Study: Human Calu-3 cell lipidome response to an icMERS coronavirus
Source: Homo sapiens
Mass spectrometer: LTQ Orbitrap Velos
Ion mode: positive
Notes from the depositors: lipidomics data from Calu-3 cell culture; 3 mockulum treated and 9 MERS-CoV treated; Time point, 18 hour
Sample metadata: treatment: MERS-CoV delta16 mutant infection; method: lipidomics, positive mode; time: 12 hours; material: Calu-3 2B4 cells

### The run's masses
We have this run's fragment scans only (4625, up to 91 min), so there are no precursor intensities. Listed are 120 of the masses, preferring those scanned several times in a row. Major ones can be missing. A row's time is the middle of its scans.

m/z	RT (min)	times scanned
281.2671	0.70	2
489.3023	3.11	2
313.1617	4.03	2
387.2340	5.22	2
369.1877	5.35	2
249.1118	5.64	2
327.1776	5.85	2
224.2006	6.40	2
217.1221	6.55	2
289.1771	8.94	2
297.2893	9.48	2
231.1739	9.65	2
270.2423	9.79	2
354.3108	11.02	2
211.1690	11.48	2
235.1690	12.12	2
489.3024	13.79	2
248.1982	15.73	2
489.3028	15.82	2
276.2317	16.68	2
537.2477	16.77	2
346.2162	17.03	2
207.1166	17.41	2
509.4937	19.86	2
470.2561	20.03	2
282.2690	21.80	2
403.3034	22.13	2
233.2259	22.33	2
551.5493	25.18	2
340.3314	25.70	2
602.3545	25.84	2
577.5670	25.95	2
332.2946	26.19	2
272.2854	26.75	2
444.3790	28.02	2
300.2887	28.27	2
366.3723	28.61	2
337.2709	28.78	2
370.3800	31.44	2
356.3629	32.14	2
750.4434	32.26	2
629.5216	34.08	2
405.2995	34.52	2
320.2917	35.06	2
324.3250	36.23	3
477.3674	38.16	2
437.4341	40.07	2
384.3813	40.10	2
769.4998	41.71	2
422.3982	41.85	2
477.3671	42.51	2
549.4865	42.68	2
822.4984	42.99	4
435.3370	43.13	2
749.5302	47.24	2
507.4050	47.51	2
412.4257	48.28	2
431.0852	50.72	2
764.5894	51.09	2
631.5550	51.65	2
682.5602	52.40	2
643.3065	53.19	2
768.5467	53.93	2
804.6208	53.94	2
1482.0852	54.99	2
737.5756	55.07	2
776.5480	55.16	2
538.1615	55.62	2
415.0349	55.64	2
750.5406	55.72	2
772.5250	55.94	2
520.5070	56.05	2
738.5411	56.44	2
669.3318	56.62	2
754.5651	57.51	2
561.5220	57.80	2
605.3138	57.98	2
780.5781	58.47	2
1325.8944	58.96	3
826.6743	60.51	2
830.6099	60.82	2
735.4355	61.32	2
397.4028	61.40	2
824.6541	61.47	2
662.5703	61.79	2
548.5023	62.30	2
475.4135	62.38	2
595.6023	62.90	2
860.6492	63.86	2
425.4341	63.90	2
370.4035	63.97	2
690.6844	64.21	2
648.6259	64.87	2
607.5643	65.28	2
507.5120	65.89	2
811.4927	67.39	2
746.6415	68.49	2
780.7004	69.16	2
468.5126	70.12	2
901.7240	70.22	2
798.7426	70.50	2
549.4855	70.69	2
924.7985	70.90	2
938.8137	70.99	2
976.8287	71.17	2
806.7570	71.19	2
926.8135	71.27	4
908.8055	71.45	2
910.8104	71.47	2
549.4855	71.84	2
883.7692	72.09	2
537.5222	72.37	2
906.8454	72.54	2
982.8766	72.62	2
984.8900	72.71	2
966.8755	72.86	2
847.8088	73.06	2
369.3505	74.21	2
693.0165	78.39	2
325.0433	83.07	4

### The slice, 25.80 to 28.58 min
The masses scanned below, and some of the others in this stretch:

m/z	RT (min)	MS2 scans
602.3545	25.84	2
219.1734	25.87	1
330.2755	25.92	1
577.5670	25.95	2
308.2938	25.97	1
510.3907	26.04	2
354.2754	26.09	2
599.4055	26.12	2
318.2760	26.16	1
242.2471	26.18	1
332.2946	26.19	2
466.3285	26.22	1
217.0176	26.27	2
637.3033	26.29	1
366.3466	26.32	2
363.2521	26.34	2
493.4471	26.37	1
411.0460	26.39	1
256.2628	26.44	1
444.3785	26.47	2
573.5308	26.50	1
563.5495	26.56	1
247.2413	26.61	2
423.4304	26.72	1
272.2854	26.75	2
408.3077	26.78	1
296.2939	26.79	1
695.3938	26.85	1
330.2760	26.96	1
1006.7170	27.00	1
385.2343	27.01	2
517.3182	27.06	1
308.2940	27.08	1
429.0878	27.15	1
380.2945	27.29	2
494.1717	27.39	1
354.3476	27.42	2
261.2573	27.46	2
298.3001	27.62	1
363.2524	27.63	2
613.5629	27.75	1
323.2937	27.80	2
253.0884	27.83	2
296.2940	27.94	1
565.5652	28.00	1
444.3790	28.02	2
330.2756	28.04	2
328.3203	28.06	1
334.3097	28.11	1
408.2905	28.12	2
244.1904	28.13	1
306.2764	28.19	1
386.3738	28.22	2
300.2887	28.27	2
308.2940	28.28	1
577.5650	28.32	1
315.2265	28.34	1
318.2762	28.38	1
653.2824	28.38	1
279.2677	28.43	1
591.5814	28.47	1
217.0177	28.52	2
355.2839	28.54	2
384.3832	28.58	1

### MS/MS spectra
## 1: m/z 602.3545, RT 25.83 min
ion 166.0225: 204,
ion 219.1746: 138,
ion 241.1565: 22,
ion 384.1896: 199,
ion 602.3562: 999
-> [M+Na]+ of C34H49N3O5, probably Cn1c(=O)n(Cc2cc(C(C)(C)C)c(O)c(C(C)(C)C)c2)c(=O)n(Cc2cc(C(C)(C)C)c(O)c(C(C)(C)C)c2)c1=O. Confidence 0.77. Likely class: Benzene and substituted derivatives.
Peak assignments:
166.0225 C4H5N3NaO3+
219.1746 C15H23O+
241.1565 C15H22NaO+
384.1896 C19H27N3NaO4+
602.3562 C34H49N3NaO5+ (precursor)
Possible structures for C34H49N3O5 [M+Na]+ (probability):
Cn1c(=O)n(Cc2cc(C(C)(C)C)c(O)c(C(C)(C)C)c2)c(=O)n(Cc2cc(C(C)(C)C)c(O)c(C(C)(C)C)c2)c1=O: 0.77
not listed: 0.23

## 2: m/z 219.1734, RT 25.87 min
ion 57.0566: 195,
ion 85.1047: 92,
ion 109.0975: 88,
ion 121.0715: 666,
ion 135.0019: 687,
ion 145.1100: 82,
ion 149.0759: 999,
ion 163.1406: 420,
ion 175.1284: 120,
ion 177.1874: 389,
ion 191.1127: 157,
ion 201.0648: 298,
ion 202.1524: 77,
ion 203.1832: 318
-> Ion formula probably C15H23O+. This scan alone may not settle the call. Some main peaks are unassigned, so the spectrum may be mixed.

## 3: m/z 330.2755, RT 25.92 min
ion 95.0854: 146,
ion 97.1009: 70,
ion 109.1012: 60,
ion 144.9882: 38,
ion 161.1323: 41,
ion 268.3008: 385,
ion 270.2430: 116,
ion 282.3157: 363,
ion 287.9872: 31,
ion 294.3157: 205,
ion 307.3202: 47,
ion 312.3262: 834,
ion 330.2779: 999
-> Composition C20H37NNaO+; not identified further. This ion alone may not settle the call.

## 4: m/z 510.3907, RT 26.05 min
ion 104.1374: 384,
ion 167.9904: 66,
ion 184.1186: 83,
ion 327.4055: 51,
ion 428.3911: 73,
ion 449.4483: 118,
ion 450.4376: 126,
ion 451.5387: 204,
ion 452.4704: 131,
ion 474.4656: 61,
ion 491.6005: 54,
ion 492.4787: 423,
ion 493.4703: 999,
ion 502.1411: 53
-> Ion formula probably C26H57NO6P+.

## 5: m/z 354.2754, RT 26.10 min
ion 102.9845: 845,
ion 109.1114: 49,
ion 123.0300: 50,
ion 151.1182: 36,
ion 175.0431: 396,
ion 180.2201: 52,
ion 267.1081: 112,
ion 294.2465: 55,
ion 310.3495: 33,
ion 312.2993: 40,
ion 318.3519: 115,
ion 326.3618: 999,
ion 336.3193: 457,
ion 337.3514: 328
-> Ion formula probably C22H37NNaO+. This ion alone may not settle the call. Some main peaks are unassigned, so the spectrum may be mixed.

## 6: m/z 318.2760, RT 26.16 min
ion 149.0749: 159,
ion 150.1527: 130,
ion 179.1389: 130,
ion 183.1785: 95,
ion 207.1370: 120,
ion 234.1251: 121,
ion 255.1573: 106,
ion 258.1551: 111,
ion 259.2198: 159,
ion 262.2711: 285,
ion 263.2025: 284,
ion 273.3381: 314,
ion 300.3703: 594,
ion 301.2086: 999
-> Composition C19H37NNaO+; not identified further. This ion alone may not settle the call. Some main peaks are unassigned, so the spectrum may be mixed.

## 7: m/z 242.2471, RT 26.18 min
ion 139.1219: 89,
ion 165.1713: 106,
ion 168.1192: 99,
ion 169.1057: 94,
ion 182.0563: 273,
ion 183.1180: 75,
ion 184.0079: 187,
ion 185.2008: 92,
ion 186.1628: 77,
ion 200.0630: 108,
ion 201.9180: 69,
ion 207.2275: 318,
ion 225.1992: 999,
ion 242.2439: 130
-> Ion formula probably C15H32NO+. This scan alone may not settle the call. Some main peaks are unassigned, so the spectrum may be mixed.

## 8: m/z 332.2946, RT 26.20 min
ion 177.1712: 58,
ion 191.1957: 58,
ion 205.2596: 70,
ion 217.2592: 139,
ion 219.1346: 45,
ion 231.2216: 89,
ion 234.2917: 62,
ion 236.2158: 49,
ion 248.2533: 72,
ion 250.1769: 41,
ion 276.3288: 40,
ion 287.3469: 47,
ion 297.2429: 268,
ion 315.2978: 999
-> Ion formula probably C22H38NO+. This scan alone may not settle the call. Some main peaks are unassigned, so the spectrum may be mixed.

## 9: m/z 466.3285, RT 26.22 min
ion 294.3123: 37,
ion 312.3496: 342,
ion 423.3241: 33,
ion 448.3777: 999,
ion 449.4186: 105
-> Ion formula probably C23H49NO6P+. This scan alone may not settle the call. Some main peaks are unassigned, so the spectrum may be mixed.

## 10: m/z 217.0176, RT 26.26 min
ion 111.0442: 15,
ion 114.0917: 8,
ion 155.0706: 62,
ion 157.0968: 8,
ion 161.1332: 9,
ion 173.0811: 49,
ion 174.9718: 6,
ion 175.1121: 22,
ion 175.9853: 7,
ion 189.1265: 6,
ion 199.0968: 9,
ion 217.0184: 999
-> Mass differences fit C3H6 to 174.9718. Low-mass fragments fit 111.0442 C6H7O2+.

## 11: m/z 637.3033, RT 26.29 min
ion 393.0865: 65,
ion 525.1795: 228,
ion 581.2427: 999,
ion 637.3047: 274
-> Formula candidates: C27H50NaO15+, score 0.64. The first would be C27H50O15 as [M+Na]+. If C27H50NaO15+: fragments: 581.2427 C23H42NaO15+, 525.1795 C19H34NaO15+, 393.0865 C11H21O15+. Mass differences fit C4H8 to 581.2427.

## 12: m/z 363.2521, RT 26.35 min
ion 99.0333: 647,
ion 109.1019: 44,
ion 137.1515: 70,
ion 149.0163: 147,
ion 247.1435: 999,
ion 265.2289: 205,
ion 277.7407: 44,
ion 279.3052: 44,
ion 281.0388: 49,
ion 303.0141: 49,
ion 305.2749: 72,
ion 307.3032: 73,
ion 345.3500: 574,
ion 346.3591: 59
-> Composition C22H35O4+; not identified further. This scan alone may not settle the call. Some main peaks are unassigned, so the spectrum may be mixed.

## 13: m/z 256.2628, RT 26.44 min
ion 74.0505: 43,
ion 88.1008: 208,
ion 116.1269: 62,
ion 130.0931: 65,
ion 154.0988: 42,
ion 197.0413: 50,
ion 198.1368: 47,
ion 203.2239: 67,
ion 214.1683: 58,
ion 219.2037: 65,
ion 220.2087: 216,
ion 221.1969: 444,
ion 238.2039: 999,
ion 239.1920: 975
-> Ion formula probably C16H34NO+. Some main peaks are unassigned, so the spectrum may be mixed.

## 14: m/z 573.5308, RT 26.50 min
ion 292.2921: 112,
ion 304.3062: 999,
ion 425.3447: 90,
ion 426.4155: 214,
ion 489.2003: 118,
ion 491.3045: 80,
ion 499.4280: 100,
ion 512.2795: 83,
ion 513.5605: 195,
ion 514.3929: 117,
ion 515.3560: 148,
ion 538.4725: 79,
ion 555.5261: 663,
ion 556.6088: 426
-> Ion formula probably C35H70N2NaO2+. This ion alone may not settle the call.

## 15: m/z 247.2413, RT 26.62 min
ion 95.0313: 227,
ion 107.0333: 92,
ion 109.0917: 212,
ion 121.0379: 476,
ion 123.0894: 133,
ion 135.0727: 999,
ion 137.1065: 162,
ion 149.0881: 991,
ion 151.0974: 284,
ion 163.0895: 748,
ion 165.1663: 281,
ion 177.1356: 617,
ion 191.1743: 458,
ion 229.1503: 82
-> Composition C18H31+; not identified further. This scan alone may not settle the call. Some main peaks are unassigned, so the spectrum may be mixed.

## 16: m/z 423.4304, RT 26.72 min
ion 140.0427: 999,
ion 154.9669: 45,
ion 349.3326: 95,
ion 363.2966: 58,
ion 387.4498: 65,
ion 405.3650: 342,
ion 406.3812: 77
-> Ion formula probably C27H55N2O+. This scan alone may not settle the call. Some main peaks are unassigned, so the spectrum may be mixed.

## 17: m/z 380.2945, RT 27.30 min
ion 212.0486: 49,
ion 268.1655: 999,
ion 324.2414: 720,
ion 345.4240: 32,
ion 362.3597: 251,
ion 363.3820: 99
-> Composition C26H38NO+; not identified further. This scan alone may not settle the call. Some main peaks are unassigned, so the spectrum may be mixed.

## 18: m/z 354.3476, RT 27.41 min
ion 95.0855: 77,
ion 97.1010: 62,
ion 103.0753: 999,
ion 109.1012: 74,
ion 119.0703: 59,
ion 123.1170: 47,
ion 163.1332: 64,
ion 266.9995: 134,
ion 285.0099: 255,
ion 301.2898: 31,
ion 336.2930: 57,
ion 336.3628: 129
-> Low-mass fragments fit 119.0703 C5H11O3+, 109.1012 C8H13+, 103.0753 C5H11O2+, 97.1010 C7H13+, 95.0855 C7H11+.

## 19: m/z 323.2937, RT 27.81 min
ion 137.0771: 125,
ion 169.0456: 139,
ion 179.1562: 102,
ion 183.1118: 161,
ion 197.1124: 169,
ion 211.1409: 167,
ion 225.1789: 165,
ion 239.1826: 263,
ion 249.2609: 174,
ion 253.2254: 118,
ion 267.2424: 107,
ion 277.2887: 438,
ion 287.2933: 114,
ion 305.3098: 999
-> Ion formula probably C21H39O2+. Some main peaks are unassigned, so the spectrum may be mixed.

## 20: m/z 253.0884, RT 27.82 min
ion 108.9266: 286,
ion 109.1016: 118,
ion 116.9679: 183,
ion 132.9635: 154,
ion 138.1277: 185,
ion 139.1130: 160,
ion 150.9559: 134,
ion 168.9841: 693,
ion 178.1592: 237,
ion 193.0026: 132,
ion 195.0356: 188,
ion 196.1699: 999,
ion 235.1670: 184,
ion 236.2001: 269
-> Low-mass fragments fit 109.1016 C8H13+.

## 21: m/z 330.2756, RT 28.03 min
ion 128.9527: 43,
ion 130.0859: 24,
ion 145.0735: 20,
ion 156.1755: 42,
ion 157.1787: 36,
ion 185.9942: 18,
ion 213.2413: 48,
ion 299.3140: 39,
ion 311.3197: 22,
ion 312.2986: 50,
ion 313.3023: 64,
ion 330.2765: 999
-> Composition C20H37NNaO+; not identified further. This ion alone may not settle the call.

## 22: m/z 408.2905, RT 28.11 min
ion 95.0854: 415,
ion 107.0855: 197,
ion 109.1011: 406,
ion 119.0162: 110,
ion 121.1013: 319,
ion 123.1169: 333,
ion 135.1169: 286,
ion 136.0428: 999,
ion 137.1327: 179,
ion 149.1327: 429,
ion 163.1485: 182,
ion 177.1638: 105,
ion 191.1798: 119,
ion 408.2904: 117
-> Likely formula C24H41NO2S ([M+H]+, ion C24H42NO2S+). Confidence 0.95.
Peak assignments:
95.0854 C7H11+
107.0855 C8H11+
109.1011 C8H13+
119.0162 C4H7O2S+
121.1013 C9H13+
123.1169 C9H15+
135.1169 C10H15+
136.0428 C4H10NO2S+
137.1327 C10H17+
149.1327 C11H17+
163.1485 C12H19+
177.1638 C13H21+
191.1798 C14H23+
408.2904 C24H42NO2S+ (precursor)
Possible structures for C24H41NO2S [M+H]+ (probability):
COC(=O)C(N)CSCC=C(C)CCC=C(C)CCC=C(C)CCC=C(C)C: 0.33
COC(=O)C(CS)NCC=C(C)CCC=C(C)CCC=C(C)CCC=C(C)C: 0.05
COC(=O)C(N)CSC(C=C(C)CCC=C(C)C)CC=C(C)CCC=C(C)C: 0.03
not listed: 0.59

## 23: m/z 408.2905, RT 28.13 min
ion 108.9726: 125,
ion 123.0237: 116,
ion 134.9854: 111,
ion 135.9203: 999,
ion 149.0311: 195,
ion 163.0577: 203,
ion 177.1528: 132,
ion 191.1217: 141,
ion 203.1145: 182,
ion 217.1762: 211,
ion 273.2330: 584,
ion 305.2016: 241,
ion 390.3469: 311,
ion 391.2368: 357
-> Composition C24H42NO2S+; not identified further. This scan alone may not settle the call. Some main peaks are unassigned, so the spectrum may be mixed.

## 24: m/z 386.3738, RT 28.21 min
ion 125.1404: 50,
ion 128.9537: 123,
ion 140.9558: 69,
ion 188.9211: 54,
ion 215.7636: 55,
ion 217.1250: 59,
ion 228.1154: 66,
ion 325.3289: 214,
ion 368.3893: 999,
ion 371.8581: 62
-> Composition C22H48N3O2+; not identified further. This scan alone may not settle the call.

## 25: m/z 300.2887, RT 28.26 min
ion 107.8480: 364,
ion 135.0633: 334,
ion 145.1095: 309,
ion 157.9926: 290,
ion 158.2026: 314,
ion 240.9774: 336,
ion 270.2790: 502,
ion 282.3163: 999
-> Composition C18H38NO2+; not identified further.

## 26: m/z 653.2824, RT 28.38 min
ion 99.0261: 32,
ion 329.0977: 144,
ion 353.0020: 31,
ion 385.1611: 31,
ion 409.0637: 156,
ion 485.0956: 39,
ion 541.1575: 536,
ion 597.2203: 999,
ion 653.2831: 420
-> Formula only (level 4): C36H39F3N2O6, [M+H]+.
Peak assignments:
541.1575 C28H24F3N2O6+ loss of C8H16
597.2203 C32H32F3N2O6+ loss of C4H8
653.2831 C36H40F3N2O6+ (precursor)

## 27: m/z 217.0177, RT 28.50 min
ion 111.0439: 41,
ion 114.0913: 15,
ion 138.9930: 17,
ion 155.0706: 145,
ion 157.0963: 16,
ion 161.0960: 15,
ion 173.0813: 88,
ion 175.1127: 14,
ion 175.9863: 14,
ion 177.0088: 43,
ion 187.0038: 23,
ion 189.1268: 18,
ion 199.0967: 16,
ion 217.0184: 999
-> Low-mass fragments fit 111.0439 C6H7O2+.

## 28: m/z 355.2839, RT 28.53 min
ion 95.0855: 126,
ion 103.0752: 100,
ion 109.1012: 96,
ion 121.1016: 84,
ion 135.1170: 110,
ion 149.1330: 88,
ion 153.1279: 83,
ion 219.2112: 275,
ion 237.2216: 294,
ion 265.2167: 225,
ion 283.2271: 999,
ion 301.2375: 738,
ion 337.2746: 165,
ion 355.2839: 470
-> Composition C21H39O4+; not identified further. Confidence 0.96.
Peak assignments:
95.0855 C7H11+
103.0752 C5H11O2+
109.1012 C8H13+
121.1016 C9H13+
135.1170 C10H15+
149.1330 C11H17+
153.1279 C10H17O+
219.2112 C16H27+ loss of C5H12O4
237.2216 C16H29O+ loss of C5H10O3
265.2167 C17H29O2+ loss of C4H10O2
283.2271 C17H31O3+ loss of C4H8O
301.2375 C17H33O4+ loss of C4H6
337.2746 C21H37O3+ loss of H2O
355.2839 C21H39O4+ (precursor)
Possible structures for C21H38O4 [M+H]+ (probability):
1,6-dioxacyclotricosane-7,23-dione, O=C1CCCCCCCCCCCCCCCC(=O)OCCCCO1: 0.25
not listed: 0.75

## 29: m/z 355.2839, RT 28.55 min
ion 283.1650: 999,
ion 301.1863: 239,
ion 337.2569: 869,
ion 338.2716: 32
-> Composition C21H39O4+; not identified further. This scan alone may not settle the call. Some main peaks are unassigned, so the spectrum may be mixed.

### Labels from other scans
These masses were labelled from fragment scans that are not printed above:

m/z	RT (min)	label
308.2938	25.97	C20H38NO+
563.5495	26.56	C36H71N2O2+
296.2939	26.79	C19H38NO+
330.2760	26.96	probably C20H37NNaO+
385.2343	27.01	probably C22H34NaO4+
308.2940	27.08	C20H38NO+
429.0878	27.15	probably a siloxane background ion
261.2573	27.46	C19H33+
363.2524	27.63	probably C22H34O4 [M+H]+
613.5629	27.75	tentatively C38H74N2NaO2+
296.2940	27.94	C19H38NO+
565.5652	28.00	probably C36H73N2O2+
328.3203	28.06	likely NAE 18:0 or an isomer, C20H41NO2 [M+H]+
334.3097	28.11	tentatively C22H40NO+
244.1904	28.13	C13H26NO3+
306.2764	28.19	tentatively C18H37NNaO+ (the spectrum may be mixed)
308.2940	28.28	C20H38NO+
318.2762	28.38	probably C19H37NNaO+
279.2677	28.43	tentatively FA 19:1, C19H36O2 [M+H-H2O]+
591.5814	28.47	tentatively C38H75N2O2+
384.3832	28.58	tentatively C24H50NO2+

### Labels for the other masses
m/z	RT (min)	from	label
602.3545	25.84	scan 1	likely Cn1c(=O)n(Cc2cc(C(C)(C)C)c(O)c(C(C)(C)C)c2)c(=O)n(Cc2cc(C(C)(C)C)c(O)c(C(C)(C)C)c2)c1=O, C34H49N3O5 [M+Na]+, usually a lab contaminant
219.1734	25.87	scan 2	tentatively C15H23O+ (the spectrum may be mixed)
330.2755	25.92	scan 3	probably C20H37NNaO+
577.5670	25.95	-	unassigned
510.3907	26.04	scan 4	tentatively C26H57NO6P+
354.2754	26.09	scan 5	tentatively C22H37NNaO+ (the spectrum may be mixed)
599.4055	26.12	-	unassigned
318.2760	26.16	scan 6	probably C19H37NNaO+ (the spectrum may be mixed)
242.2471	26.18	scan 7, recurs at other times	tentatively C15H32NO+ (the spectrum may be mixed) (perhaps background, or a peak's tail)
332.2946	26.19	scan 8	tentatively C22H38NO+ (the spectrum may be mixed)
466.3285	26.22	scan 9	tentatively C23H49NO6P+ (the spectrum may be mixed)
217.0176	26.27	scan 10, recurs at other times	unassigned (perhaps background, or a peak's tail)
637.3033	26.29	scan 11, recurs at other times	unassigned (perhaps background, or a peak's tail)
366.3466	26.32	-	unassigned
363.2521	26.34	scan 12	probably C22H35O4+ (the spectrum may be mixed)
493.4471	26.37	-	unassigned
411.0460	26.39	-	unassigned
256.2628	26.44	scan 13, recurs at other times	tentatively C16H34NO+ (the spectrum may be mixed) (perhaps background, or a peak's tail)
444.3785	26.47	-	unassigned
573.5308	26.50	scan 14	tentatively C35H70N2NaO2+
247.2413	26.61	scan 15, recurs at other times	probably C18H31+ (the spectrum may be mixed) (perhaps background, or a peak's tail)
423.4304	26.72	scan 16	tentatively C27H55N2O+ (the spectrum may be mixed)
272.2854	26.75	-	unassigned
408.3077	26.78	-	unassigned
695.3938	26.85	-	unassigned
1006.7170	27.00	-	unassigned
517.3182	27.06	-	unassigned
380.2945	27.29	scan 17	probably C26H38NO+ (the spectrum may be mixed)
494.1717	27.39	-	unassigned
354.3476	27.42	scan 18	unassigned
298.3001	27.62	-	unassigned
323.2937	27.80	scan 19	tentatively C21H39O2+ (the spectrum may be mixed)
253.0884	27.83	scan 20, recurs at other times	unassigned (perhaps background, or a peak's tail)
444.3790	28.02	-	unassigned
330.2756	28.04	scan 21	probably C20H37NNaO+
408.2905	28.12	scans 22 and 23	probably C24H41NO2S [M+H]+
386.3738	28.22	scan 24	probably C22H48N3O2+
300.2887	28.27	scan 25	probably C18H38NO2+
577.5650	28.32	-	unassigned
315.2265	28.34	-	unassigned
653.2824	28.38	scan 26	probably C36H39F3N2O6 [M+H]+
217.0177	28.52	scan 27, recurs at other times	unassigned (perhaps background, or a peak's tail)
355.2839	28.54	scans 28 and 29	C21H39O4+